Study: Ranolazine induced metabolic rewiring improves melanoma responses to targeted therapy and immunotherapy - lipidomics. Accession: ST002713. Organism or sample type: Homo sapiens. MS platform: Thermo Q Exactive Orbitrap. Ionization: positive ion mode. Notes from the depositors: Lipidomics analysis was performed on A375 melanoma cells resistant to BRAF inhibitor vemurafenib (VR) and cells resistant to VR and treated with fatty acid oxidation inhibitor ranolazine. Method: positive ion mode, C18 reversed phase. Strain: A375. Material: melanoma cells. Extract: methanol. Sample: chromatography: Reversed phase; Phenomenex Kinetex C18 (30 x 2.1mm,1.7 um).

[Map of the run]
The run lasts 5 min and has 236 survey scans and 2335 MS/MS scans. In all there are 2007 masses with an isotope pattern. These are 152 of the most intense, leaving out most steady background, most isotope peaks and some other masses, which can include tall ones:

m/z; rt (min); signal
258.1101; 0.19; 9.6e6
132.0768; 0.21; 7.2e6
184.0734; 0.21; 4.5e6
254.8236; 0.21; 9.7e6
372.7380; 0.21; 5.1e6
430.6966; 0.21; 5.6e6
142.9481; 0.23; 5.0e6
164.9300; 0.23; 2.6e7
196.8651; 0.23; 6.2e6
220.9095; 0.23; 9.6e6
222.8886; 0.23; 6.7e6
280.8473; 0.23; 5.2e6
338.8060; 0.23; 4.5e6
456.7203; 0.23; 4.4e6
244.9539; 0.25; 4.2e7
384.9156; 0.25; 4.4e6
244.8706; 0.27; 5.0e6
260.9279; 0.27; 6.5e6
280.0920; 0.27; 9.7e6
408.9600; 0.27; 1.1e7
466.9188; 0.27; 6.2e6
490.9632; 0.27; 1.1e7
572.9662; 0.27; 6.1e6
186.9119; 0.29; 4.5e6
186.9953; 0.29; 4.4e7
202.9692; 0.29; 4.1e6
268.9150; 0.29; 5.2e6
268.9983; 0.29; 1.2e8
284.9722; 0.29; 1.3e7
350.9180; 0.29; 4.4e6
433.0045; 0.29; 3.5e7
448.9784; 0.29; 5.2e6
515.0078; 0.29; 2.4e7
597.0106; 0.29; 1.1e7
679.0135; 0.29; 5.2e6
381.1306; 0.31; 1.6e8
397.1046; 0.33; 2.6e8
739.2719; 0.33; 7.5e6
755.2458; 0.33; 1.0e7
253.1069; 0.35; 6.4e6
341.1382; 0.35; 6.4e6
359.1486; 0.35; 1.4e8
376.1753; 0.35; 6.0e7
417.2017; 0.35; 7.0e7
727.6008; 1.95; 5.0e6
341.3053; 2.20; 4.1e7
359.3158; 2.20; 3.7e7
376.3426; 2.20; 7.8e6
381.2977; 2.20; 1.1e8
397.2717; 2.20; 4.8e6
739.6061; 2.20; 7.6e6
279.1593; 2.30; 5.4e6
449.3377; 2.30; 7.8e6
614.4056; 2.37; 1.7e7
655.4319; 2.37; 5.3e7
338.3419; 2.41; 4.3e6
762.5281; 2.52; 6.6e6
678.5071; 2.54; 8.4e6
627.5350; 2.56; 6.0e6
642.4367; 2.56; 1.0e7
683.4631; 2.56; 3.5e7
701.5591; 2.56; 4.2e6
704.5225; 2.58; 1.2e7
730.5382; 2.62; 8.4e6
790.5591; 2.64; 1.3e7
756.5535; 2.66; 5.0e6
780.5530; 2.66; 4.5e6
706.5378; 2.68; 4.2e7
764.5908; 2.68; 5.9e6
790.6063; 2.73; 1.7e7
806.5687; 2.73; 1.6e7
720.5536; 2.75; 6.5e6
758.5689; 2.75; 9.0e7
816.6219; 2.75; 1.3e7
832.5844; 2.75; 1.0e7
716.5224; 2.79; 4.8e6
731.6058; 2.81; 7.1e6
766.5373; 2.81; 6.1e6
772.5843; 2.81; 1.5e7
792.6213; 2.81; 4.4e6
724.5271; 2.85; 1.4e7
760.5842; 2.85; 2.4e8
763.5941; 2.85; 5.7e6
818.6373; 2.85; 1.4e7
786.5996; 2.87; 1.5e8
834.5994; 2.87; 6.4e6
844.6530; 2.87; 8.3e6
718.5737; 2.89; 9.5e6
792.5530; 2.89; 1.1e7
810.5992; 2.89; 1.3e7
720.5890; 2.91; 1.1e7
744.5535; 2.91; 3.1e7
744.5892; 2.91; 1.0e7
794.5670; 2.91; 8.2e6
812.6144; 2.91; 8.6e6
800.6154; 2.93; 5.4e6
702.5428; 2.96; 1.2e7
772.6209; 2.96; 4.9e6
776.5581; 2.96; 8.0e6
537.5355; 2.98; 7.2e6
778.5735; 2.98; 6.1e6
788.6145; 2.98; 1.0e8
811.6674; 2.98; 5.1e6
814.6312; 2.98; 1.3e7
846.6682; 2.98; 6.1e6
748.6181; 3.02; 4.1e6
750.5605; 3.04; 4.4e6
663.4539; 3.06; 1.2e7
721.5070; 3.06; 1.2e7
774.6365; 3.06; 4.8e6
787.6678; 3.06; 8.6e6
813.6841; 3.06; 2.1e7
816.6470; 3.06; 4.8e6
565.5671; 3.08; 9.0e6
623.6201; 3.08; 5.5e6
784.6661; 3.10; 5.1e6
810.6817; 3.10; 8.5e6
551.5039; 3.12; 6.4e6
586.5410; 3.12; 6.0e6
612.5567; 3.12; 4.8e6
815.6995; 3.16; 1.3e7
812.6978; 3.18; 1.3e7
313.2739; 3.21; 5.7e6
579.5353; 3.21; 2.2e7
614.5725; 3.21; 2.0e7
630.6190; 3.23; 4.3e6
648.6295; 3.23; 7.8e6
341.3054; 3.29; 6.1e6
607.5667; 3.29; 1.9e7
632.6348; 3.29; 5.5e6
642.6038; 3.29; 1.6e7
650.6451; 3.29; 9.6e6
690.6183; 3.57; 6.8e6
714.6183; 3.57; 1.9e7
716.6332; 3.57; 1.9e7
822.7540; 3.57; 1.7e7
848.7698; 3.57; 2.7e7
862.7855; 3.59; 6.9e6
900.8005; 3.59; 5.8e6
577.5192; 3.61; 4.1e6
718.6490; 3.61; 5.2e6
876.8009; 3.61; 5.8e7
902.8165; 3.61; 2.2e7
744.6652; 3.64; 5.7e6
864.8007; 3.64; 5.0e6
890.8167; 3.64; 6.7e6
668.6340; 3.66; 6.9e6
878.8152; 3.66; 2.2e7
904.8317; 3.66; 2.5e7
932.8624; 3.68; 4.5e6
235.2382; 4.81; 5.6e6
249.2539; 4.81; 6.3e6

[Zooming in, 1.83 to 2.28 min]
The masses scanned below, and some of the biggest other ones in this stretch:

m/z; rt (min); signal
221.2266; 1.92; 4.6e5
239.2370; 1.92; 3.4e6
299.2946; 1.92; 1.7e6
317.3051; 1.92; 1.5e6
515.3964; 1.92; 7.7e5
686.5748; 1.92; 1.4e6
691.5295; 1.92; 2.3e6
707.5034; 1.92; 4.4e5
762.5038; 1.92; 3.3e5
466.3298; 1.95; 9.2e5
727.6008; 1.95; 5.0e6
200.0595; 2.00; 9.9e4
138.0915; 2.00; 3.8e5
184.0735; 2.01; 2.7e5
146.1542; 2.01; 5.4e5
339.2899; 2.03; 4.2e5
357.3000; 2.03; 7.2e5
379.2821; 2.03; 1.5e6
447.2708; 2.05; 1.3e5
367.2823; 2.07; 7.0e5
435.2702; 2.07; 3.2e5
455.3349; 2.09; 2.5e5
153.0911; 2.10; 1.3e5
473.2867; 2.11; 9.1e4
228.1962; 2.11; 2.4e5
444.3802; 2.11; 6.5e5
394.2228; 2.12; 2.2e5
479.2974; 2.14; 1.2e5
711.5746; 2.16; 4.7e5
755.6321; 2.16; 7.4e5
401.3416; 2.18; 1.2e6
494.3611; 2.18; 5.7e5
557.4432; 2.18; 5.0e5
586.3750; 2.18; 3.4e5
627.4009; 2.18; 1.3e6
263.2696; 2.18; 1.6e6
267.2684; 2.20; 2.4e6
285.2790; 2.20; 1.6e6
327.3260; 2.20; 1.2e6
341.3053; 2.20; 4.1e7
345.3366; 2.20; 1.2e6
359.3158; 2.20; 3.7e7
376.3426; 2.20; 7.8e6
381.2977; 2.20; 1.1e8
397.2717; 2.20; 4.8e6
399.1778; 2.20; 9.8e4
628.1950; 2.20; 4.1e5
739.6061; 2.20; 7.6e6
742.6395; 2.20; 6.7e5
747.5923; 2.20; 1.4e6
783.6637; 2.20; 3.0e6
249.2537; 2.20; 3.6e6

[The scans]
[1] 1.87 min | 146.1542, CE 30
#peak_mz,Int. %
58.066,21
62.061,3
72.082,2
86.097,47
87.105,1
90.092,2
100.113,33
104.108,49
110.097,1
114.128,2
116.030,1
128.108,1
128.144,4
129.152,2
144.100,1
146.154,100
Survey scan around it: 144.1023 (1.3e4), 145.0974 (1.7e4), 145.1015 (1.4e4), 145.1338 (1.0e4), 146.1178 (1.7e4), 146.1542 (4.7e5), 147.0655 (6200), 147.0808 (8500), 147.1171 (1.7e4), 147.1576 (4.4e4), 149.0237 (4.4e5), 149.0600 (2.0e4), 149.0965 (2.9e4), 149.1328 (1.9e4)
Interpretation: Likely formula C8H19NO ([M+H]+, ion C8H20NO+). (p = 0.90).
Ranked candidates for C8H19NO [M+H]+: N-ethyl-N-propylpropan-1-amine oxide, CCC[N+]([O-])(CC)CCC: 0.31; CCCC[N+](C)([O-])CCC (in silico): 0.06; none of these: 0.63
Peak formulas, by exact mass: m/z 58.066 C3H8N+; m/z 62.061 C2H8NO+; m/z 86.097 C5H12N+; m/z 100.113 C6H14N+; m/z 104.108 C5H14NO+; m/z 128.144 C8H18N+; m/z 146.154 C8H20NO+ precursor

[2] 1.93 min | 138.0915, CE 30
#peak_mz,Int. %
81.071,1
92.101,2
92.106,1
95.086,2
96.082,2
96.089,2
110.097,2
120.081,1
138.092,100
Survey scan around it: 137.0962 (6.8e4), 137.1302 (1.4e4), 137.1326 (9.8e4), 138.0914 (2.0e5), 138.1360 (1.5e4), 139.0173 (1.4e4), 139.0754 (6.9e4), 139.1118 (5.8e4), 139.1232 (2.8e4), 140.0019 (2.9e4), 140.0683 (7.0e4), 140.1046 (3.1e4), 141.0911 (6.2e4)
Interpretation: Composition C8H12NO+; not identified further. (p = 0.99).
Peak formulas, by exact mass: m/z 81.071 C6H9+; m/z 95.086 C7H11+; m/z 96.082 C6H10N+; m/z 110.097 C7H12N+; m/z 120.081 C8H10N+; m/z 138.092 C8H12NO+ precursor

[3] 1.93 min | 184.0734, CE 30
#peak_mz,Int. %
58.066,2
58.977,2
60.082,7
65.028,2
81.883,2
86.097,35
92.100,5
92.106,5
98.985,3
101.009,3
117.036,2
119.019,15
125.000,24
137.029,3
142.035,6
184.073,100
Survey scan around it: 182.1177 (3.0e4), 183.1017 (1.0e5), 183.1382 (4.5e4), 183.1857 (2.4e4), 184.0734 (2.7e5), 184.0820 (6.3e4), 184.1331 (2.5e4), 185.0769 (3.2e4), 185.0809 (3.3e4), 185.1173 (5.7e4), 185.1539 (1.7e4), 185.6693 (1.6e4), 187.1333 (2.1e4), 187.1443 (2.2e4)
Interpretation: Composition C5H15NO4P+; not identified further. (p = 1.00).
Peak formulas, by exact mass: m/z 58.066 C3H8N+; m/z 60.082 C3H10N+; m/z 86.097 C5H12N+; m/z 98.985 H4O4P+; m/z 125.000 C2H6O4P+; m/z 184.073 C5H15NO4P+ precursor

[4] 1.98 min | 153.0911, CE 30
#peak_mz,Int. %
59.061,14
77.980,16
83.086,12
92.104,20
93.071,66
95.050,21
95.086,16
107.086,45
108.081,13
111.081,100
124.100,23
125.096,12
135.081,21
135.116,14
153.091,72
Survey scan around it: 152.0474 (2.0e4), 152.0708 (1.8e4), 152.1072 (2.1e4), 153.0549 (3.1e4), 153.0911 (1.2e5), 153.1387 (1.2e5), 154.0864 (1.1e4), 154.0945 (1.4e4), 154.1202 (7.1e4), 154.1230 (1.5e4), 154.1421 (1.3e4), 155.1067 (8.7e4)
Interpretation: Composition C9H13O2+; not identified further. (p = 1.00).
Peak formulas, by exact mass: m/z 83.086 C6H11+; m/z 93.071 C7H9+; m/z 95.050 C6H7O+; m/z 95.086 C7H11+; m/z 107.086 C8H11+; m/z 111.081 C7H11O+; m/z 125.096 C8H13O+; m/z 135.081 C9H11O+; m/z 153.091 C9H13O2+ precursor

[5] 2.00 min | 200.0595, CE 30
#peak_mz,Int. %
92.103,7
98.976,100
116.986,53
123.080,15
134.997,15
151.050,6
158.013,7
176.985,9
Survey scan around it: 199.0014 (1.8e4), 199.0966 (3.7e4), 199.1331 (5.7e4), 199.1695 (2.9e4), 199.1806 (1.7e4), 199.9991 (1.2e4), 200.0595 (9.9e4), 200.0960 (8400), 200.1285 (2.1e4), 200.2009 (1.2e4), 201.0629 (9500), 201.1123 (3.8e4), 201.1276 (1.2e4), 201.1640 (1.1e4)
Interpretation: Reads as calcium adduct ion (CaC7H14NO3+). (p = 0.78)

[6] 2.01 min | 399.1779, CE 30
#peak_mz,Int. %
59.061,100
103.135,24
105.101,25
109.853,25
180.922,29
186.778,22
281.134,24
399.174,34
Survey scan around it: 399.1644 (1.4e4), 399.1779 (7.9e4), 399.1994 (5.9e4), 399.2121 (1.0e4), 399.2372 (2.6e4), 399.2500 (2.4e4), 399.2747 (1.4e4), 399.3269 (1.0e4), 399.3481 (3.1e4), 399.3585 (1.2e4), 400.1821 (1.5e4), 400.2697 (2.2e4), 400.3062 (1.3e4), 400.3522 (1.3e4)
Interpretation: Composition C21H28NaO6+; not identified further. This ion alone may not settle the call. Much of the strong signal is not assigned to this ion. The spectrum may be mixed.

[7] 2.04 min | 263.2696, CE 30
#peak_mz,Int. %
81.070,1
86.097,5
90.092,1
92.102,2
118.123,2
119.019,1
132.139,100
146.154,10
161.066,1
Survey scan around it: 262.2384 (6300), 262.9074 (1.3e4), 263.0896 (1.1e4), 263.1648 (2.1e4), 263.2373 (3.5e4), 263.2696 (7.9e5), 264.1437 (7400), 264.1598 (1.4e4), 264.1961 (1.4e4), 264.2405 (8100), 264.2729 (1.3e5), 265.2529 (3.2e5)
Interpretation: Possibly a dimer of the ion at 132.139. Low-mass fragments fit 146.154 C8H20NO+, 132.139 C7H18NO+.

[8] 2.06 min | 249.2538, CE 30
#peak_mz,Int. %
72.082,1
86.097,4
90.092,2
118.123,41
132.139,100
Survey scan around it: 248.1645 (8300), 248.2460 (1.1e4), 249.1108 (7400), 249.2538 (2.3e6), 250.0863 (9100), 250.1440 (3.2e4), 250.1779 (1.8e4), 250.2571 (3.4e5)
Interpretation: Low-mass fragments fit 132.139 C7H18NO+, 118.123 C6H16NO+.

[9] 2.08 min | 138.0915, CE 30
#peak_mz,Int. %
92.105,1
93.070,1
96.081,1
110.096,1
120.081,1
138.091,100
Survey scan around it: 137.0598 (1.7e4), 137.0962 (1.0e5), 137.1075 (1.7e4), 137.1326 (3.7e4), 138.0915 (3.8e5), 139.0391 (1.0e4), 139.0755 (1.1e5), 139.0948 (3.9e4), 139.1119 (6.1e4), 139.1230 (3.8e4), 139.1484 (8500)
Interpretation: Composition C8H12NO+; not identified further. (p = 1.00).
Peak formulas, by exact mass: m/z 93.070 C7H9+; m/z 96.081 C6H10N+; m/z 110.096 C7H12N+; m/z 120.081 C8H10N+; m/z 138.091 C8H12NO+ precursor

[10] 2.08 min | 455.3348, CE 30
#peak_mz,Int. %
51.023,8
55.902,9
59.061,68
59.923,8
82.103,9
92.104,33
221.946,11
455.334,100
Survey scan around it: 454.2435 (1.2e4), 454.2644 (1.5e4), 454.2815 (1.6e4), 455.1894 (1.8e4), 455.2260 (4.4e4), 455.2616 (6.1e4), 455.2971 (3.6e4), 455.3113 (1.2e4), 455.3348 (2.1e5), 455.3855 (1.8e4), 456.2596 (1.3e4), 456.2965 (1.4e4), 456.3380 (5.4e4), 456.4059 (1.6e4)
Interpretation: Low-mass fragments fit 59.061 C2H7N2+, 51.023 C4H3+.

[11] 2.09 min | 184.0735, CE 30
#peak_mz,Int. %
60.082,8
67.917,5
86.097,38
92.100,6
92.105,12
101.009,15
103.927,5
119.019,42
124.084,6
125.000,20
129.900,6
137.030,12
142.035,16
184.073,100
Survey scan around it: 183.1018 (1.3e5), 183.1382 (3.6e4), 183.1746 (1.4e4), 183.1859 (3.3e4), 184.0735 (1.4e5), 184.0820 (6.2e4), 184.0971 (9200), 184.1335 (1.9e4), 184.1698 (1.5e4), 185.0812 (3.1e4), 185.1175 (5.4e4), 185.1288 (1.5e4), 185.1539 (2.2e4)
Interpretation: Composition C5H15NO4P+; not identified further.

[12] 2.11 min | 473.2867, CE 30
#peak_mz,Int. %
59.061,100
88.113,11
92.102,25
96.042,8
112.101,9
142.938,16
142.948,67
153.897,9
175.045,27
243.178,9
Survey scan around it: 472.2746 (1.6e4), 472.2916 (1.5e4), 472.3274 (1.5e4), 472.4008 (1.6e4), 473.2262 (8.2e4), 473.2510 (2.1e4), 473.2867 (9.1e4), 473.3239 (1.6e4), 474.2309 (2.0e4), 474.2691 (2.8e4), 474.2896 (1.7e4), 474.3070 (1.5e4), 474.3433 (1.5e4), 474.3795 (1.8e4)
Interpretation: Low-mass fragments fit 88.113 C5H14N+, 59.061 C2H7N2+. The spectrum may be mixed.

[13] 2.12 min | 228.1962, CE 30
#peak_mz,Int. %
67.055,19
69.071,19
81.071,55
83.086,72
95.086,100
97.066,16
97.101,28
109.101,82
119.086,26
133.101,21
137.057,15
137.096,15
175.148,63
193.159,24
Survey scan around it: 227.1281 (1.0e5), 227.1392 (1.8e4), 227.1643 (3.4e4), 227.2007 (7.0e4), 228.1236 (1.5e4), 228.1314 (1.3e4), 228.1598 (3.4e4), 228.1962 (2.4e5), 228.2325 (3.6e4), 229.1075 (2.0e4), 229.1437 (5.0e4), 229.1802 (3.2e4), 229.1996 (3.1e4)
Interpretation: Composition C13H26NO2+; not identified further. (p = 1.00).
Peak formulas, by exact mass: m/z 67.055 C5H7+; m/z 69.071 C5H9+; m/z 81.071 C6H9+; m/z 83.086 C6H11+; m/z 95.086 C7H11+; m/z 97.066 C6H9O+; m/z 97.101 C7H13+; m/z 109.101 C8H13+; m/z 119.086 C9H11+; m/z 133.101 C10H13+; m/z 175.148 C13H19+; m/z 193.159 C13H21O+

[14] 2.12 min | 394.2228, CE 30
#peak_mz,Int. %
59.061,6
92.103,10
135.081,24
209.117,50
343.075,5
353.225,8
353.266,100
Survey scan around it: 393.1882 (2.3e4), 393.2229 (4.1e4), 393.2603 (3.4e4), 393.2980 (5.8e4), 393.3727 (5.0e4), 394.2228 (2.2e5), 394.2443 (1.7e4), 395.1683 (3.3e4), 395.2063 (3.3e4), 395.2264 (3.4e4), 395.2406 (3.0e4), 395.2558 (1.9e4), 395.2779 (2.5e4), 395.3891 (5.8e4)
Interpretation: Composition C21H32NO6+; not identified further. This scan alone may not settle the call. Much of the strong signal is not assigned to this ion.

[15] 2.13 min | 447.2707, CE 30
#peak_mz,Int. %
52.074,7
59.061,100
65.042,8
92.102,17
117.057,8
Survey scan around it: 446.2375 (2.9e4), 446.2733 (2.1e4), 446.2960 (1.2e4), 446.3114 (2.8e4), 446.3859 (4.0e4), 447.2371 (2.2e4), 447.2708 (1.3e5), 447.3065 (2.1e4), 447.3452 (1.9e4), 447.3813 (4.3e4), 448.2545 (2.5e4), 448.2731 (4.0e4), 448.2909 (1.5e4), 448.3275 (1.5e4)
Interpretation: Low-mass fragments fit 59.061 C2H7N2+. Ranked ion formulas (unconfirmed): C21H39N2O8+ 0.11.

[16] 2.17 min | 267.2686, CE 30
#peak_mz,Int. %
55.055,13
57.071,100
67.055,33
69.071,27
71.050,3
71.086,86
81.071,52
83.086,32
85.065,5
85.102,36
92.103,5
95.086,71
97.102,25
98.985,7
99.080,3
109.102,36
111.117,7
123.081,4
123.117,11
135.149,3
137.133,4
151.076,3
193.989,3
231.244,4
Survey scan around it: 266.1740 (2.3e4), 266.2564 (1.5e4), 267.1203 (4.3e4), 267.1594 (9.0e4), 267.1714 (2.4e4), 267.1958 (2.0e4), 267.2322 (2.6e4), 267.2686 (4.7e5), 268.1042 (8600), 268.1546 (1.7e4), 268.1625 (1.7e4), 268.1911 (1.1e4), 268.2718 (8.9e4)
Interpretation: Composition C18H35O+; not identified further. (p = 1.00).
Peak formulas, by exact mass: m/z 55.055 C4H7+; m/z 57.071 C4H9+; m/z 67.055 C5H7+; m/z 69.071 C5H9+; m/z 71.086 C5H11+; m/z 81.071 C6H9+; m/z 83.086 C6H11+; m/z 85.065 C5H9O+; m/z 85.102 C6H13+; m/z 95.086 C7H11+; m/z 97.102 C7H13+; m/z 109.102 C8H13+; m/z 111.117 C8H15+; m/z 123.117 C9H15+; m/z 137.133 C10H17+

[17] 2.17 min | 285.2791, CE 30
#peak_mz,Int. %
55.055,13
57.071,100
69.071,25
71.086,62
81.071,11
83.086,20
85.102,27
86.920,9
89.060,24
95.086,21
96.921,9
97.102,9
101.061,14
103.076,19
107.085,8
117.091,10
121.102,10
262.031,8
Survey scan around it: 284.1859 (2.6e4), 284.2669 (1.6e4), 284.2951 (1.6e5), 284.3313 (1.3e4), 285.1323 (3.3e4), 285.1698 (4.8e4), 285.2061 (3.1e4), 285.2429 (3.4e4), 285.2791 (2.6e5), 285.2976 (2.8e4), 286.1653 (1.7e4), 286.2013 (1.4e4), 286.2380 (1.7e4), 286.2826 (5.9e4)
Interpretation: Composition C18H37O2+; not identified further. (p = 1.00).
Peak formulas, by exact mass: m/z 55.055 C4H7+; m/z 57.071 C4H9+; m/z 69.071 C5H9+; m/z 71.086 C5H11+; m/z 81.071 C6H9+; m/z 83.086 C6H11+; m/z 85.102 C6H13+; m/z 95.086 C7H11+; m/z 97.102 C7H13+; m/z 101.061 C5H9O2+; m/z 103.076 C5H11O2+; m/z 107.085 C8H11+; m/z 117.091 C6H13O2+; m/z 121.102 C9H13+

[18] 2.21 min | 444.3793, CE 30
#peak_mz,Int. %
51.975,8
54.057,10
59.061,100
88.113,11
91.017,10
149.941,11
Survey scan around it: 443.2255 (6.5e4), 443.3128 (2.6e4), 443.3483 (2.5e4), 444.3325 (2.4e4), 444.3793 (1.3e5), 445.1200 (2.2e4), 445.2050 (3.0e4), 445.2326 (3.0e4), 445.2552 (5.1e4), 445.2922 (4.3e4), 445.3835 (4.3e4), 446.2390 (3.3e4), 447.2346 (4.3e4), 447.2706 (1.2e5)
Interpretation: Ranked ion formulas (unconfirmed): C24H50N3O4+ 0.52. The first would be C24H49N3O4 as [M+H]+. If C24H50N3O4+: assigned product ions: 88.113 C5H14N+, 59.061 C2H7N2+.

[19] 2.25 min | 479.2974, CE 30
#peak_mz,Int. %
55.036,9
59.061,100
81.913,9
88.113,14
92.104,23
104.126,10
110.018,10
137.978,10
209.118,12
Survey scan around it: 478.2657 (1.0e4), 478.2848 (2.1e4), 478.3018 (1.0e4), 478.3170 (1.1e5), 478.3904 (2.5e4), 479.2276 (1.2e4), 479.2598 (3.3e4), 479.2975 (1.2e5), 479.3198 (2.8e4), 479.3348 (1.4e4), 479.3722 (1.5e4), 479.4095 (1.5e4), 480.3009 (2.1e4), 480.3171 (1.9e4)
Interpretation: Low-mass fragments fit 88.113 C5H14N+, 59.061 C2H7N2+.

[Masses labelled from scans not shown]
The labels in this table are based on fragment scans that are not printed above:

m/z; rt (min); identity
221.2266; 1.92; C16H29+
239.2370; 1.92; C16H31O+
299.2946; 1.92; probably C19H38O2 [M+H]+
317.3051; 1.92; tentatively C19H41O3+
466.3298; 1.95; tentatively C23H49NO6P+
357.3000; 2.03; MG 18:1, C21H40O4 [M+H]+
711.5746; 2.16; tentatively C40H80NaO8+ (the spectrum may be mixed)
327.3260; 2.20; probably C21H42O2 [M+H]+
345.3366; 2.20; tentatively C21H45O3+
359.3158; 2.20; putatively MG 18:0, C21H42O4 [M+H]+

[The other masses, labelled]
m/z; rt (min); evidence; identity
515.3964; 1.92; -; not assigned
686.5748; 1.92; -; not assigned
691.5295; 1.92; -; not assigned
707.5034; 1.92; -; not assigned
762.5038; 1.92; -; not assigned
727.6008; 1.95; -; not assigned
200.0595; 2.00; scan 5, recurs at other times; probably a calcium adduct ion (perhaps background, or a peak's tail)
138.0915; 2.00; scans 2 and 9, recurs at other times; C8H12NO+ (perhaps background, or a peak's tail)
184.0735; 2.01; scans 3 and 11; C5H15NO4P+
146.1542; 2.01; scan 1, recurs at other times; probably C8H19NO [M+H]+ (perhaps background, or a peak's tail)
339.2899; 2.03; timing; probably [M+H-H2O]+ of the molecule that gives 357.3000 (MG 18:1)
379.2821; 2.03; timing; probably [M+Na]+ of the molecule that gives 357.3000 (MG 18:1)
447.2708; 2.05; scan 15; not assigned
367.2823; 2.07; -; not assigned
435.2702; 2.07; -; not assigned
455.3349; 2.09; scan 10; not assigned
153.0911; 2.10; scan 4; C9H13O2+
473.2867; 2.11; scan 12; not assigned
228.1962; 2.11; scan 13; C13H26NO2+
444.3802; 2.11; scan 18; not assigned
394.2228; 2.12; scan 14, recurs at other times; probably C21H32NO6+ (the spectrum may be mixed) (perhaps background, or a peak's tail)
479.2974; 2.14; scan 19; not assigned
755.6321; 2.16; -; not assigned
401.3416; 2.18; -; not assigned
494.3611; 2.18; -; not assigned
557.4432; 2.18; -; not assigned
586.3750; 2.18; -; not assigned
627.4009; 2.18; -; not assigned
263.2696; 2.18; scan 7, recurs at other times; not assigned (perhaps background, or a peak's tail)
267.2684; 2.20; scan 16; C18H35O+
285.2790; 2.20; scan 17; C18H37O2+
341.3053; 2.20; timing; probably [M+H-H2O]+ of the molecule that gives 359.3158 (putatively MG 18:0)
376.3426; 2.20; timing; probably [M+NH4]+ of the molecule that gives 359.3158 (putatively MG 18:0)
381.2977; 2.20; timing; probably [M+Na]+ of the molecule that gives 359.3158 (putatively MG 18:0)
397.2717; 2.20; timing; probably [M+K]+ of the molecule that gives 359.3158 (putatively MG 18:0)
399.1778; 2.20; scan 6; probably C21H28NaO6+ (the spectrum may be mixed)
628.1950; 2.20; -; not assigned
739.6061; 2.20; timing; probably [2M+Na]+ of the molecule that gives 359.3158 (putatively MG 18:0)
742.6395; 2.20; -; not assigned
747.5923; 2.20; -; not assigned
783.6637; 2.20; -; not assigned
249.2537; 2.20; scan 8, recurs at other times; not assigned (perhaps background, or a peak's tail)

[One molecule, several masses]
- At 2.03 min, 3 masses probably come from one molecule, MG 18:1 (C21H40O4): 357.3000 [M+H]+, 379.2821 [M+Na]+ and 339.2899 [M+H-H2O]+.
- At 2.20 min, 6 masses probably come from one molecule, putatively MG 18:0 (C21H42O4): 359.3158 [M+H]+, 381.2977 [M+Na]+, 376.3426 [M+NH4]+, 397.2717 [M+K]+, 341.3053 [M+H-H2O]+ and 739.6061 [2M+Na]+.